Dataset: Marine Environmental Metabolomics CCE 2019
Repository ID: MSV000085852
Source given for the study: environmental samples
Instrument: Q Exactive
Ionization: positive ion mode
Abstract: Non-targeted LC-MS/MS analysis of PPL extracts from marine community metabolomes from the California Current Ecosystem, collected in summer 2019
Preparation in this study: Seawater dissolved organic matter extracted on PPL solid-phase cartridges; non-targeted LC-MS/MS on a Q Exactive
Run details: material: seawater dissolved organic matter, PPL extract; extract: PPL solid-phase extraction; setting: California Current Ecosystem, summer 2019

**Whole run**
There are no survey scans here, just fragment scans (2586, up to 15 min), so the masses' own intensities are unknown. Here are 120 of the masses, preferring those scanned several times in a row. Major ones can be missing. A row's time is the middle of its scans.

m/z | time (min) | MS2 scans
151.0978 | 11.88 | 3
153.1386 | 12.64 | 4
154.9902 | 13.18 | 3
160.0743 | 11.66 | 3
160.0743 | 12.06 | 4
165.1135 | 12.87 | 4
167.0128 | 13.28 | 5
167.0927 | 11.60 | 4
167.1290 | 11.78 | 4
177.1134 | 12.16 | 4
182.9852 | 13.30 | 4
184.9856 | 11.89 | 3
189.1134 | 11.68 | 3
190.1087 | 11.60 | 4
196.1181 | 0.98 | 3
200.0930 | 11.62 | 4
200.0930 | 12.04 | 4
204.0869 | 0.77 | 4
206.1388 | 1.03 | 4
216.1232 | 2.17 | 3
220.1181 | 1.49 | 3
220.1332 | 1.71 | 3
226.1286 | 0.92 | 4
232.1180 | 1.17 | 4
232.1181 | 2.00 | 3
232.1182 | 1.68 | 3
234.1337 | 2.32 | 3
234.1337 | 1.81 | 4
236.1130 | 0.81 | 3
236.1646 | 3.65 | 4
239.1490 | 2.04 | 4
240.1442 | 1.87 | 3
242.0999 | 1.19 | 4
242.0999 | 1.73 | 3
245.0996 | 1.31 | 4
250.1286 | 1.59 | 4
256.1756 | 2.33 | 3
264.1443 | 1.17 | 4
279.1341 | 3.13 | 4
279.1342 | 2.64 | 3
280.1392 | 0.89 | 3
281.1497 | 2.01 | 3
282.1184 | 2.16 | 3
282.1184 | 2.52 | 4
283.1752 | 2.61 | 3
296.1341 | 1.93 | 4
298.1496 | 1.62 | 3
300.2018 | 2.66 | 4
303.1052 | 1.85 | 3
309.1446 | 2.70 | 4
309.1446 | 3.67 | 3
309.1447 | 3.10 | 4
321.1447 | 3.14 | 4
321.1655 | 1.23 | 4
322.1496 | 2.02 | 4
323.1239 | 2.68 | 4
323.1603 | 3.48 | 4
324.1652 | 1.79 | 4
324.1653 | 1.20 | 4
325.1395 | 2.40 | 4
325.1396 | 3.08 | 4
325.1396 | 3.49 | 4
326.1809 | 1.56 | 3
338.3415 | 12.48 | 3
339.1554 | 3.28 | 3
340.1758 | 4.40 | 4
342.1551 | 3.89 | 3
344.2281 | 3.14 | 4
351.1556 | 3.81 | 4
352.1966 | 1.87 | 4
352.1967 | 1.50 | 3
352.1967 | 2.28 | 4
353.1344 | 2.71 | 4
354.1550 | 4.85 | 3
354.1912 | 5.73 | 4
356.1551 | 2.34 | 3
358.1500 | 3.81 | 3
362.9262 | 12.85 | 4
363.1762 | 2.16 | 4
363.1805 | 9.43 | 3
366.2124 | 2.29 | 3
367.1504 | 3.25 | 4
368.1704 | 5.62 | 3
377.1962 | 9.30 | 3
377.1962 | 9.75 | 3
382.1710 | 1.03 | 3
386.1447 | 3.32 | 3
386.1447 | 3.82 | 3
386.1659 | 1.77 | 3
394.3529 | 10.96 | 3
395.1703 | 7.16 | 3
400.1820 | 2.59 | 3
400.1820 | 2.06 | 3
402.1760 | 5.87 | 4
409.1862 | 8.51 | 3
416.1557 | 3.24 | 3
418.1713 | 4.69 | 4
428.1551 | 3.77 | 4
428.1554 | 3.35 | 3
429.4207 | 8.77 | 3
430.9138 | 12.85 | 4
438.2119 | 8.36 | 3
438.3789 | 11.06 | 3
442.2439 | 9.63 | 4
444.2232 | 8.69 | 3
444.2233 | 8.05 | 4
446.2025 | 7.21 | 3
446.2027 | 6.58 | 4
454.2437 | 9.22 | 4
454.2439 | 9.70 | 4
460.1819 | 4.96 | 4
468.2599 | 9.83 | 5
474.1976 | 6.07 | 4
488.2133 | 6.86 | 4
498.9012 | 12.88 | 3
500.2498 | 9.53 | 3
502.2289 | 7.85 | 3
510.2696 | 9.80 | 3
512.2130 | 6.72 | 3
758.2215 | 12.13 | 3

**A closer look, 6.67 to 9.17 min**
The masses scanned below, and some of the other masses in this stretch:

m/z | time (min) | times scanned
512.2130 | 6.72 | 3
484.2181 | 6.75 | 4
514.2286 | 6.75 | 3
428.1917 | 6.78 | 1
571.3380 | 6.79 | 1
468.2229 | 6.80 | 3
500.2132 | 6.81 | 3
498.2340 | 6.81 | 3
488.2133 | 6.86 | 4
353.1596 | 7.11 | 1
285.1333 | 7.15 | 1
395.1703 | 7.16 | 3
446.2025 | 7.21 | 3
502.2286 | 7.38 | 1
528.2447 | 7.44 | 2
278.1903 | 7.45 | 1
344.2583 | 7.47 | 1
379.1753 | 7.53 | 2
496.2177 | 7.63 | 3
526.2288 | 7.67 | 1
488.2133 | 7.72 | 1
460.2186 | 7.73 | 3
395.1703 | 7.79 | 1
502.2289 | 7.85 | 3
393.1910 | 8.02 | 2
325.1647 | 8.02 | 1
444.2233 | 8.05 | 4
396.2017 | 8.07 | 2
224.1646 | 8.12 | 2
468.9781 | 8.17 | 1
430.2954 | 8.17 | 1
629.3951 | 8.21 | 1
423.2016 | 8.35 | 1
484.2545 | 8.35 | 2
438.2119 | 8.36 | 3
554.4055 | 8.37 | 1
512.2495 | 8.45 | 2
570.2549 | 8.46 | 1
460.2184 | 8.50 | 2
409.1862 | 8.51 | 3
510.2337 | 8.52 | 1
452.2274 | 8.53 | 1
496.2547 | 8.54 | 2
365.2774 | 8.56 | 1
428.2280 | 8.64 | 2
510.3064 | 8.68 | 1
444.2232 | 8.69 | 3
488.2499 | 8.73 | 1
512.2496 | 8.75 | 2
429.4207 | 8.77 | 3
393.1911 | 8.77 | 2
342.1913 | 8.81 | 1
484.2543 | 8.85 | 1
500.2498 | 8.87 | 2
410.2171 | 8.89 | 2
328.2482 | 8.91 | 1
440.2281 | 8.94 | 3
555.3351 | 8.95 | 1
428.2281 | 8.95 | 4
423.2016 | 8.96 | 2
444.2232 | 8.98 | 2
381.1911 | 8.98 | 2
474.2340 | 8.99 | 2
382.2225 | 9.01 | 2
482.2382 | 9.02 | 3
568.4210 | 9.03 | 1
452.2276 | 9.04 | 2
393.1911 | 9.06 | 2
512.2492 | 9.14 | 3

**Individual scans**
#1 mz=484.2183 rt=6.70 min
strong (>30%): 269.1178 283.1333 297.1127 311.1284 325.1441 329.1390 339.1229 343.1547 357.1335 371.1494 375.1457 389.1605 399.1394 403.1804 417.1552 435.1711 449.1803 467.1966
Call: Likely formula C23H30O10 ([M+NH4]+, ion C23H34NO10+).

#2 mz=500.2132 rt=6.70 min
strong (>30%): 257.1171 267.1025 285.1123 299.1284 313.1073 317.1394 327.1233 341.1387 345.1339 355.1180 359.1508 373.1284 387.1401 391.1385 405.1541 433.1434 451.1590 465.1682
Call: Composition C23H34NO11+; not identified further.

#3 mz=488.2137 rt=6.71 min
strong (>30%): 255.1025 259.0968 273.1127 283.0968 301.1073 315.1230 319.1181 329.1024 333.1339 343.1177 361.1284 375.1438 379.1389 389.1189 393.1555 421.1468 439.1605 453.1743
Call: Likely formula C22H30O11 ([M+NH4]+, ion C22H34NO11+). (p = 0.76).
Peak formulas, by exact mass:
255.1025 C16H15O3+
259.0968 C15H15O4+
343.1177 C19H19O6+
361.1284 C19H21O7+
375.1438 C20H23O7+
379.1389 C19H23O8+
393.1555 C20H25O8+
439.1605 C21H27O10+

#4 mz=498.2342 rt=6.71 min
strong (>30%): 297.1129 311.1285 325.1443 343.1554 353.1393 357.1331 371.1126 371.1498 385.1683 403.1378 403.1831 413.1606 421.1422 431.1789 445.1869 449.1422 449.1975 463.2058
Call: Composition C24H36NO10+; not identified further. This scan alone may not settle the call.

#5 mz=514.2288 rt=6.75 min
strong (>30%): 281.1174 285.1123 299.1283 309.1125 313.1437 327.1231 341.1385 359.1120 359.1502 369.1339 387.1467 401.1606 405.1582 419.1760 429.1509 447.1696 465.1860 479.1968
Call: Best ion formula, uncertain: C24H36NO11+.

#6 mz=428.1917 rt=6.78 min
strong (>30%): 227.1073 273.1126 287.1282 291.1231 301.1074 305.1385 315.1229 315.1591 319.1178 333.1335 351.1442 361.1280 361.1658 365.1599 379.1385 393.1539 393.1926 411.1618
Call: Likely formula C20H26O9 ([M+NH4]+, ion C20H30NO9+). (p = 0.99).
Peak formulas, by exact mass:
227.1073 C15H15O2+
287.1282 C17H19O4+
291.1231 C16H19O5+ (loss of C4H11NO4)
301.1074 C17H17O5+
305.1385 C17H21O5+ (loss of C3H9NO4)
315.1229 C18H19O5+
315.1591 C19H23O4+
319.1178 C17H19O6+
333.1335 C18H21O6+
351.1442 C18H23O7+ (loss of C2H7NO2)
361.1280 C19H21O7+
365.1599 C19H25O7+ (loss of CH5NO2)

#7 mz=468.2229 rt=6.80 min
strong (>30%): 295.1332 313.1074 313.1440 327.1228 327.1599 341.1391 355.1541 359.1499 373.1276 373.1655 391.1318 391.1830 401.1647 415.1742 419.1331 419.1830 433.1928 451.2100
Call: Composition C23H34NO9+; not identified further. This scan alone may not settle the call.

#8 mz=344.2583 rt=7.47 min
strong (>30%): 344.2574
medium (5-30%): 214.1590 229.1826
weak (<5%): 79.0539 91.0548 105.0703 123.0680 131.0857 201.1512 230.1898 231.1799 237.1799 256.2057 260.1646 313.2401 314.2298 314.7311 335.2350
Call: Formula candidates: C22H34NO2+, score 0.65. If right, neutral C22H33NO2, [M+H]+. Assuming C22H34NO2+: fragment formulas: 260.1646 C16H22NO2+, 214.1590 C15H20N+, 131.0857 C10H11+, 105.0703 C8H9+, 91.0548 C7H7+, 79.0539 C6H7+. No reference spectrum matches.

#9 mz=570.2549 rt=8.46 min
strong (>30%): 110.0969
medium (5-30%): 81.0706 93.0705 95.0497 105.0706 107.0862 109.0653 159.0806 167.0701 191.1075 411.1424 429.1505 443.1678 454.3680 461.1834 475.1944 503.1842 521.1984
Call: Best ion formula, uncertain: C27H40NO12+. (p = 0.57).
Peak formulas, by exact mass:
81.0706 C6H9+
93.0705 C7H9+
95.0497 C6H7O+
105.0706 C8H9+
107.0862 C8H11+
109.0653 C7H9O+
159.0806 C11H11O+
167.0701 C9H11O3+
191.1075 C12H15O2+
461.1834 C24H29O9+

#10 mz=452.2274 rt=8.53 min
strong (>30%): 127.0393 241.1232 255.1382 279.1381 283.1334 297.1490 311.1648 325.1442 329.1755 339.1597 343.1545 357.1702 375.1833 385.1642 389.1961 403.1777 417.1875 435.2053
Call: Likely formula C23H30O8 ([M+NH4]+, ion C23H34NO8+). (p = 0.96).
Peak formulas, by exact mass:
127.0393 C6H7O3+
241.1232 C16H17O2+
255.1382 C17H19O2+ (loss of C6H15NO6)
311.1648 C20H23O3+
325.1442 C20H21O4+
329.1755 C20H25O4+ (loss of C3H9NO4)
339.1597 C21H23O4+
343.1545 C20H23O5+
357.1702 C21H25O5+
389.1961 C22H29O6+ (loss of CH5NO2)
403.1777 C22H27O7+

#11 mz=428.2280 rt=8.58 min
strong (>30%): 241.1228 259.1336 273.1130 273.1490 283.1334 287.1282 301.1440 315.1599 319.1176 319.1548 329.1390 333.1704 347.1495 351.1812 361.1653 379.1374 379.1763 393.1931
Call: Likely formula C21H30O8 ([M+NH4]+, ion C21H34NO8+). (p = 0.99).
Peak formulas, by exact mass:
283.1334 C18H19O3+
301.1440 C18H21O4+
315.1599 C19H23O4+
319.1548 C18H23O5+
329.1390 C19H21O5+
333.1704 C19H25O5+
347.1495 C19H23O6+
351.1812 C19H27O6+ (loss of C2H7NO2)
361.1653 C20H25O6+
379.1763 C20H27O7+
393.1931 C21H29O7+ (loss of H2O + NH3)

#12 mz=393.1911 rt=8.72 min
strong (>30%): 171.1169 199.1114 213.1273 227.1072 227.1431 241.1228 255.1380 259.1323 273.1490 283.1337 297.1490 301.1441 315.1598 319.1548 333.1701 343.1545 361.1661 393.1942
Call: Composition C21H29O7+; not identified further. (p = 1.00).
Peak formulas, by exact mass:
171.1169 C13H15+
213.1273 C15H17O+ (loss of C6H12O6)
227.1072 C15H15O2+ (loss of C6H14O5)
227.1431 C16H19O+ (loss of C5H10O6)
241.1228 C16H17O2+ (loss of C5H12O5)
255.1380 C17H19O2+ (loss of C4H10O5)
273.1490 C17H21O3+ (loss of C4H8O4)
283.1337 C18H19O3+
297.1490 C19H21O3+
301.1441 C18H21O4+ (loss of C3H8O3)
315.1598 C19H23O4+ (loss of C2H6O3)
319.1548 C18H23O5+ (loss of C3H6O2)
333.1701 C19H25O5+ (loss of C2H4O2)
343.1545 C20H23O5+
361.1661 C20H25O6+ (loss of CH4O)
393.1942 C21H29O7+ (precursor)

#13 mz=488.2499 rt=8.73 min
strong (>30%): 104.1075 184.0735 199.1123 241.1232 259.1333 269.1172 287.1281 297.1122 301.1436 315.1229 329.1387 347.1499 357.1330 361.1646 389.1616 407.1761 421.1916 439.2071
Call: Small ions: 104.1075 C5H14NO+. No formula scored well. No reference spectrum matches.

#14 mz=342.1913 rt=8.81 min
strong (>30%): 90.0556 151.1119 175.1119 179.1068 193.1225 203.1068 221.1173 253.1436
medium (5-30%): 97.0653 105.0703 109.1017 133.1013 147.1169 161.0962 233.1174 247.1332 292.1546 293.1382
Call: Composition C17H28NO6+; not identified further. (p = 0.97).
Peak formulas, by exact mass:
90.0556 C3H8NO2+
97.0653 C6H9O+
105.0703 C8H9+
109.1017 C8H13+
133.1013 C10H13+
147.1169 C11H15+ (loss of C6H13NO6)
151.1119 C10H15O+ (loss of C7H13NO5)
161.0962 C11H13O+ (loss of C6H15NO5)
175.1119 C12H15O+ (loss of C5H13NO5)
179.1068 C11H15O2+ (loss of C6H13NO4)
193.1225 C12H17O2+ (loss of C5H11NO4)
221.1173 C13H17O3+ (loss of C4H11NO3)
233.1174 C14H17O3+
247.1332 C15H19O3+
253.1436 C14H21O4+ (loss of C3H7NO2)
292.1546 C16H22NO4+
293.1382 C16H21O5+

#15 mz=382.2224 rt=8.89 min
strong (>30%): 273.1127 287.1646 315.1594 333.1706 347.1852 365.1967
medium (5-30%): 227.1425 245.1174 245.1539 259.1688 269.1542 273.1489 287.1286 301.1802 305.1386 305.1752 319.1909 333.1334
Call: Likely formula C20H28O6 ([M+NH4]+, ion C20H32NO6+). (p = 0.96).
Peak formulas, by exact mass:
245.1539 C16H21O2+ (loss of C4H11NO4)
269.1542 C18H21O2+
273.1489 C17H21O3+
287.1286 C17H19O4+
287.1646 C18H23O3+
301.1802 C19H25O3+
305.1386 C17H21O5+
305.1752 C18H25O4+ (loss of C2H7NO2)
315.1594 C19H23O4+
319.1909 C19H27O4+ (loss of CH5NO2)
333.1706 C19H25O5+
347.1852 C20H27O5+ (loss of H2O + NH3)
365.1967 C20H29O6+ (loss of NH3)

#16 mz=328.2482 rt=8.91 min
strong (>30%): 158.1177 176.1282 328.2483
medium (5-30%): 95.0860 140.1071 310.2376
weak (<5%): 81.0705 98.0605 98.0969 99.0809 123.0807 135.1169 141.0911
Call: Level 3: C18H33NO4 | [M+H]+ | CC(C)CC1NC(=O)CCCCCCCC(C)OC(=O)CC1O or isomer.
Peak formulas, by exact mass:
123.0807 C8H11O+
135.1169 C10H15+ (loss of C8H19NO4)
140.1071 C8H14NO+ (loss of C10H20O3)
158.1177 C8H16NO2+ (loss of C10H18O2)
176.1282 C8H18NO3+ (loss of C10H16O)
310.2376 C18H32NO3+ (loss of H2O)
328.2483 C18H34NO4+ (precursor)

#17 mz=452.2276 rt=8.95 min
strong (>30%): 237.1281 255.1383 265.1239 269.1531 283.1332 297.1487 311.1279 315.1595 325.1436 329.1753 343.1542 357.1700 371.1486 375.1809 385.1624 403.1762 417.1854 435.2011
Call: Likely formula C23H30O8 ([M+NH4]+, ion C23H34NO8+). (p = 0.95).
Peak formulas, by exact mass:
237.1281 C17H17O+
255.1383 C17H19O2+ (loss of C6H15NO6)
315.1595 C19H23O4+ (loss of C4H11NO4)
325.1436 C20H21O4+
329.1753 C20H25O4+ (loss of C3H9NO4)
343.1542 C20H23O5+
357.1700 C21H25O5+
375.1809 C21H27O6+ (loss of C2H7NO2)
403.1762 C22H27O7+

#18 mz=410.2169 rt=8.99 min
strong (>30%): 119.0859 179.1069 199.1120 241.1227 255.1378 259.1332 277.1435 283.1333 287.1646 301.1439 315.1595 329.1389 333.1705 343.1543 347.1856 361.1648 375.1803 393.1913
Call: Likely formula C21H28O7 ([M+NH4]+, ion C21H32NO7+). (p = 0.97).
Peak formulas, by exact mass:
119.0859 C9H11+
179.1069 C11H15O2+
199.1120 C14H15O+
259.1332 C16H19O3+ (loss of C5H13NO4)
277.1435 C16H21O4+ (loss of C5H11NO3)
283.1333 C18H19O3+
287.1646 C18H23O3+ (loss of C3H9NO4)
301.1439 C18H21O4+
315.1595 C19H23O4+
329.1389 C19H21O5+
333.1705 C19H25O5+ (loss of C2H7NO2)
343.1543 C20H23O5+
347.1856 C20H27O5+ (loss of CH5NO2)
361.1648 C20H25O6+
375.1803 C21H27O6+ (loss of H2O + NH3)
393.1913 C21H29O7+ (loss of NH3)

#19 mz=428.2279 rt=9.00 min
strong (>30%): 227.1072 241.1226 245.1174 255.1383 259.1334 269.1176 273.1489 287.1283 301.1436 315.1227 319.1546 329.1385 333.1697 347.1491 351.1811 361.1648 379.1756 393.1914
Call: Likely formula C21H30O8 ([M+NH4]+, ion C21H34NO8+). (p = 1.00).
Peak formulas, by exact mass:
227.1072 C15H15O2+
301.1436 C18H21O4+
315.1227 C18H19O5+
319.1546 C18H23O5+
329.1385 C19H21O5+
333.1697 C19H25O5+
347.1491 C19H23O6+
351.1811 C19H27O6+ (loss of C2H7NO2)
361.1648 C20H25O6+
379.1756 C20H27O7+
393.1914 C21H29O7+ (loss of H2O + NH3)

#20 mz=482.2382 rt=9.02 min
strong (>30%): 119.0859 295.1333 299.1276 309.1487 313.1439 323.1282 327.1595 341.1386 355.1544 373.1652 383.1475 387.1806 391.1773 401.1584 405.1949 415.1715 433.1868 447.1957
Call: Likely formula C24H32O9 ([M+NH4]+, ion C24H36NO9+). (p = 0.96).
Peak formulas, by exact mass:
119.0859 C9H11+
355.1544 C21H23O5+
373.1652 C21H25O6+
387.1806 C22H27O6+
391.1773 C21H27O7+ (loss of C3H9NO2)
433.1868 C23H29O8+

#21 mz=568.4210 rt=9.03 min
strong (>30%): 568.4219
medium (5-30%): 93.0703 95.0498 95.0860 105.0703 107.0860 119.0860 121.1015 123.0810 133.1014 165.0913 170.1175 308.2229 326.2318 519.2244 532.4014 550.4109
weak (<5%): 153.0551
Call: Composition C32H58NO7+; not identified further. (p = 0.97).
Peak formulas, by exact mass:
93.0703 C7H9+
95.0498 C6H7O+
95.0860 C7H11+
105.0703 C8H9+
107.0860 C8H11+
119.0860 C9H11+
121.1015 C9H13+
123.0810 C8H11O+
133.1014 C10H13+
153.0551 C8H9O3+
165.0913 C10H13O2+
170.1175 C9H16NO2+
308.2229 C18H30NO3+
532.4014 C32H54NO5+ (loss of 2 H2O)
550.4109 C32H56NO6+ (loss of H2O)
568.4219 C32H58NO7+ (precursor)

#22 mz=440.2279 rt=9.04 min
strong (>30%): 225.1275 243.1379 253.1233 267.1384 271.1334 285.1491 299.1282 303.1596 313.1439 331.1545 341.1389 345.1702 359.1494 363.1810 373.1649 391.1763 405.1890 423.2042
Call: Likely formula C22H30O8 ([M+NH4]+, ion C22H34NO8+). (p = 0.99).
Peak formulas, by exact mass:
225.1275 C16H17O+
243.1379 C16H19O2+ (loss of C6H15NO6)
303.1596 C18H23O4+ (loss of C4H11NO4)
313.1439 C19H21O4+
331.1545 C19H23O5+
341.1389 C20H21O5+
345.1702 C20H25O5+
359.1494 C20H23O6+
363.1810 C20H27O6+ (loss of C2H7NO2)
373.1649 C21H25O6+
391.1763 C21H27O7+
423.2042 C22H31O8+ (loss of NH3)

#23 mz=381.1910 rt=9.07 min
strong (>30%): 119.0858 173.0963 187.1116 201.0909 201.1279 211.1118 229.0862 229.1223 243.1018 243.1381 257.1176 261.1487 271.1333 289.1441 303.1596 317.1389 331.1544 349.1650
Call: Likely formula C20H28O7 ([M+H]+, ion C20H29O7+). (p = 0.94).
Peak formulas, by exact mass:
119.0858 C9H11+
173.0963 C12H13O+
187.1116 C13H15O+ (loss of C7H14O6)
201.0909 C13H13O2+ (loss of C7H16O5)
201.1279 C14H17O+ (loss of C6H12O6)
229.1223 C15H17O2+ (loss of C5H12O5)
243.1381 C16H19O2+ (loss of C4H10O5)
261.1487 C16H21O3+ (loss of C4H8O4)
271.1333 C17H19O3+
289.1441 C17H21O4+ (loss of C3H8O3)
303.1596 C18H23O4+ (loss of C2H6O3)
317.1389 C18H21O5+
331.1544 C19H23O5+
349.1650 C19H25O6+ (loss of CH4O)

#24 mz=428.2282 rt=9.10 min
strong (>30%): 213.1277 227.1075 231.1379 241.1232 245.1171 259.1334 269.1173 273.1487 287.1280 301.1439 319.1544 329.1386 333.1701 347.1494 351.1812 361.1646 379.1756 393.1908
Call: Likely formula C21H30O8 ([M+NH4]+, ion C21H34NO8+). (p = 0.99).
Peak formulas, by exact mass:
213.1277 C15H17O+
227.1075 C15H15O2+
231.1379 C15H19O2+ (loss of C6H15NO6)
301.1439 C18H21O4+
319.1544 C18H23O5+
329.1386 C19H21O5+
333.1701 C19H25O5+
347.1494 C19H23O6+
351.1812 C19H27O6+ (loss of C2H7NO2)
361.1646 C20H25O6+
379.1756 C20H27O7+
393.1908 C21H29O7+ (loss of H2O + NH3)

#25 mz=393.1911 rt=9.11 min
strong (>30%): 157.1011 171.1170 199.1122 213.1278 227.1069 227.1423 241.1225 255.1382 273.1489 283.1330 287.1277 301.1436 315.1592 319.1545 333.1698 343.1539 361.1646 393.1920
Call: Composition C21H29O7+; not identified further. (p = 1.00).
Peak formulas, by exact mass:
157.1011 C12H13+
171.1170 C13H15+
199.1122 C14H15O+ (loss of C7H14O6)
213.1278 C15H17O+ (loss of C6H12O6)
227.1069 C15H15O2+ (loss of C6H14O5)
241.1225 C16H17O2+ (loss of C5H12O5)
255.1382 C17H19O2+ (loss of C4H10O5)
273.1489 C17H21O3+ (loss of C4H8O4)
283.1330 C18H19O3+
287.1277 C17H19O4+ (loss of C4H10O3)
301.1436 C18H21O4+ (loss of C3H8O3)
315.1592 C19H23O4+ (loss of C2H6O3)
319.1545 C18H23O5+ (loss of C3H6O2)
333.1698 C19H25O5+ (loss of C2H4O2)
343.1539 C20H23O5+
361.1646 C20H25O6+ (loss of CH4O)
393.1920 C21H29O7+ (precursor)

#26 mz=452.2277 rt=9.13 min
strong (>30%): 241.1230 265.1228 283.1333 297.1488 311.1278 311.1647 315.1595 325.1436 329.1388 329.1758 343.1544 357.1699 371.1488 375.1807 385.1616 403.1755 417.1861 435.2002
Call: Composition C23H34NO8+; not identified further. (p = 0.99).
Peak formulas, by exact mass:
241.1230 C16H17O2+
311.1647 C20H23O3+
315.1595 C19H23O4+ (loss of C4H11NO4)
325.1436 C20H21O4+
329.1758 C20H25O4+ (loss of C3H9NO4)
343.1544 C20H23O5+
357.1699 C21H25O5+
371.1488 C21H23O6+
375.1807 C21H27O6+ (loss of C2H7NO2)
403.1755 C22H27O7+

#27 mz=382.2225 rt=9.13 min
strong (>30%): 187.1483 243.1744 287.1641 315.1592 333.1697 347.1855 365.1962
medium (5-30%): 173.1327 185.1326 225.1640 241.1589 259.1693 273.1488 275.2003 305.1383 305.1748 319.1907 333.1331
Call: Likely formula C20H28O6 ([M+NH4]+, ion C20H32NO6+). (p = 0.98).
Peak formulas, by exact mass:
173.1327 C13H17+
185.1326 C14H17+ (loss of C6H15NO6)
187.1483 C14H19+ (loss of C6H13NO6)
225.1640 C17H21+
241.1589 C17H21O+
243.1744 C17H23O+ (loss of C3H9NO5)
259.1693 C17H23O2+ (loss of C3H9NO4)
273.1488 C17H21O3+
287.1641 C18H23O3+
305.1383 C17H21O5+
305.1748 C18H25O4+ (loss of C2H7NO2)
315.1592 C19H23O4+
319.1907 C19H27O4+ (loss of CH5NO2)
333.1697 C19H25O5+
347.1855 C20H27O5+ (loss of H2O + NH3)
365.1962 C20H29O6+ (loss of NH3)

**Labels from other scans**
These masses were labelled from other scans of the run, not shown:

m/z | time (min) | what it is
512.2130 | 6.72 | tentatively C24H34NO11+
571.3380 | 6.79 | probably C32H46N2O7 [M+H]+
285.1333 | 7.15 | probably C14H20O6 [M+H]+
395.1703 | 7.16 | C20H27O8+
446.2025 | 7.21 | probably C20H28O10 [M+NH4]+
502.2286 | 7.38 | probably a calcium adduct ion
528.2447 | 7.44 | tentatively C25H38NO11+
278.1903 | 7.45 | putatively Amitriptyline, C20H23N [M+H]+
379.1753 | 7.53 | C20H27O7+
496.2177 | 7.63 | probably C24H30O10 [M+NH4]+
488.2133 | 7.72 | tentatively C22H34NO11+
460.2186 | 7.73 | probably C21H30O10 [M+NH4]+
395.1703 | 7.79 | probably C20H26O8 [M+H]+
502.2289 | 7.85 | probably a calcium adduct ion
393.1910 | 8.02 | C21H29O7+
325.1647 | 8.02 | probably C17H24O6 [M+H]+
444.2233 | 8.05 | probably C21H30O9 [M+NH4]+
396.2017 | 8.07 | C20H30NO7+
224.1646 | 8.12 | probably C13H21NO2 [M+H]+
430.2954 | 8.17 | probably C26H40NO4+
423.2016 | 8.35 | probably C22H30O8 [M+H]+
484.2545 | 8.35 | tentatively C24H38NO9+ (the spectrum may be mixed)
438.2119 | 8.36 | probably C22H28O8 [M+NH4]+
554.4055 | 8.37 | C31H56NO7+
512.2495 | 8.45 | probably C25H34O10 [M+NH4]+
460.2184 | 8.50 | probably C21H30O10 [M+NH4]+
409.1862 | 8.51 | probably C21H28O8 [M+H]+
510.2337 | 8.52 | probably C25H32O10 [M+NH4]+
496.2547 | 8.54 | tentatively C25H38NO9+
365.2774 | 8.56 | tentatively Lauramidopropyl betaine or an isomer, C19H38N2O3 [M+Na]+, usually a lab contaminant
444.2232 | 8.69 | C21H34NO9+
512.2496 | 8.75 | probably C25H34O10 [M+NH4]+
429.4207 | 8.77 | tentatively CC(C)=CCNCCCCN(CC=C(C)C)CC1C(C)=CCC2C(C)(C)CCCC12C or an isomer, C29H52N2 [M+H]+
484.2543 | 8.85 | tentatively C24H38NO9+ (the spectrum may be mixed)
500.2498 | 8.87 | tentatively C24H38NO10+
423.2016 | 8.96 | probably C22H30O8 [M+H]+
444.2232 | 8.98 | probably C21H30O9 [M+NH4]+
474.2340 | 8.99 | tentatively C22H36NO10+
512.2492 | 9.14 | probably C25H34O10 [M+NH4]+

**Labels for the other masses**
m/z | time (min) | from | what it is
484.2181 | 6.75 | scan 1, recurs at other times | probably C23H30O10 [M+NH4]+ (perhaps background, or a peak's tail)
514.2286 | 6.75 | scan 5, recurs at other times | tentatively C24H36NO11+ (perhaps background, or a peak's tail)
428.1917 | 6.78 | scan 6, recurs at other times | probably C20H26O9 [M+NH4]+ (perhaps background, or a peak's tail)
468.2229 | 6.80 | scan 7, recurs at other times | probably C23H34NO9+ (perhaps background, or a peak's tail)
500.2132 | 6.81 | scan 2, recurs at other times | probably C23H34NO11+ (perhaps background, or a peak's tail)
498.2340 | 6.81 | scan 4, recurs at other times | probably C24H36NO10+ (perhaps background, or a peak's tail)
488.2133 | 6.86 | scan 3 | probably C22H30O11 [M+NH4]+
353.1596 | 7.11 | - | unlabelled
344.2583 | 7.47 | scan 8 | unlabelled
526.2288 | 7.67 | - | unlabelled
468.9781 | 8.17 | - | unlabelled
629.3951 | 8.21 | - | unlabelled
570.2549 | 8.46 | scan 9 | tentatively C27H40NO12+
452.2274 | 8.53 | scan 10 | probably C23H30O8 [M+NH4]+
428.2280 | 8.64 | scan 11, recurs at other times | probably C21H30O8 [M+NH4]+ (perhaps background, or a peak's tail)
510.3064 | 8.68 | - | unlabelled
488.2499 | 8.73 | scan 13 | unlabelled
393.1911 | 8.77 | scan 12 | C21H29O7+
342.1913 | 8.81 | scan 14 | C17H28NO6+
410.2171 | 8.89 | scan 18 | probably C21H28O7 [M+NH4]+
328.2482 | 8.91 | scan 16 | tentatively CC(C)CC1NC(=O)CCCCCCCC(C)OC(=O)CC1O or an isomer, C18H33NO4 [M+H]+
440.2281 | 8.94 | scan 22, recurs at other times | probably C22H30O8 [M+NH4]+ (perhaps background, or a peak's tail)
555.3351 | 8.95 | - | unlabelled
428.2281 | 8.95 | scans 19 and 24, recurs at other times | probably C21H30O8 [M+NH4]+ (perhaps background, or a peak's tail)
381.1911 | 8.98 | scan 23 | probably C20H28O7 [M+H]+
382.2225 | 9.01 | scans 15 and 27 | probably C20H28O6 [M+NH4]+
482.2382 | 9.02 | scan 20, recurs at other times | probably C24H32O9 [M+NH4]+ (perhaps background, or a peak's tail)
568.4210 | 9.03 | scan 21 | C32H58NO7+
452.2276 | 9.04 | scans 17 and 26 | probably C23H30O8 [M+NH4]+
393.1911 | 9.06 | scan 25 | C21H29O7+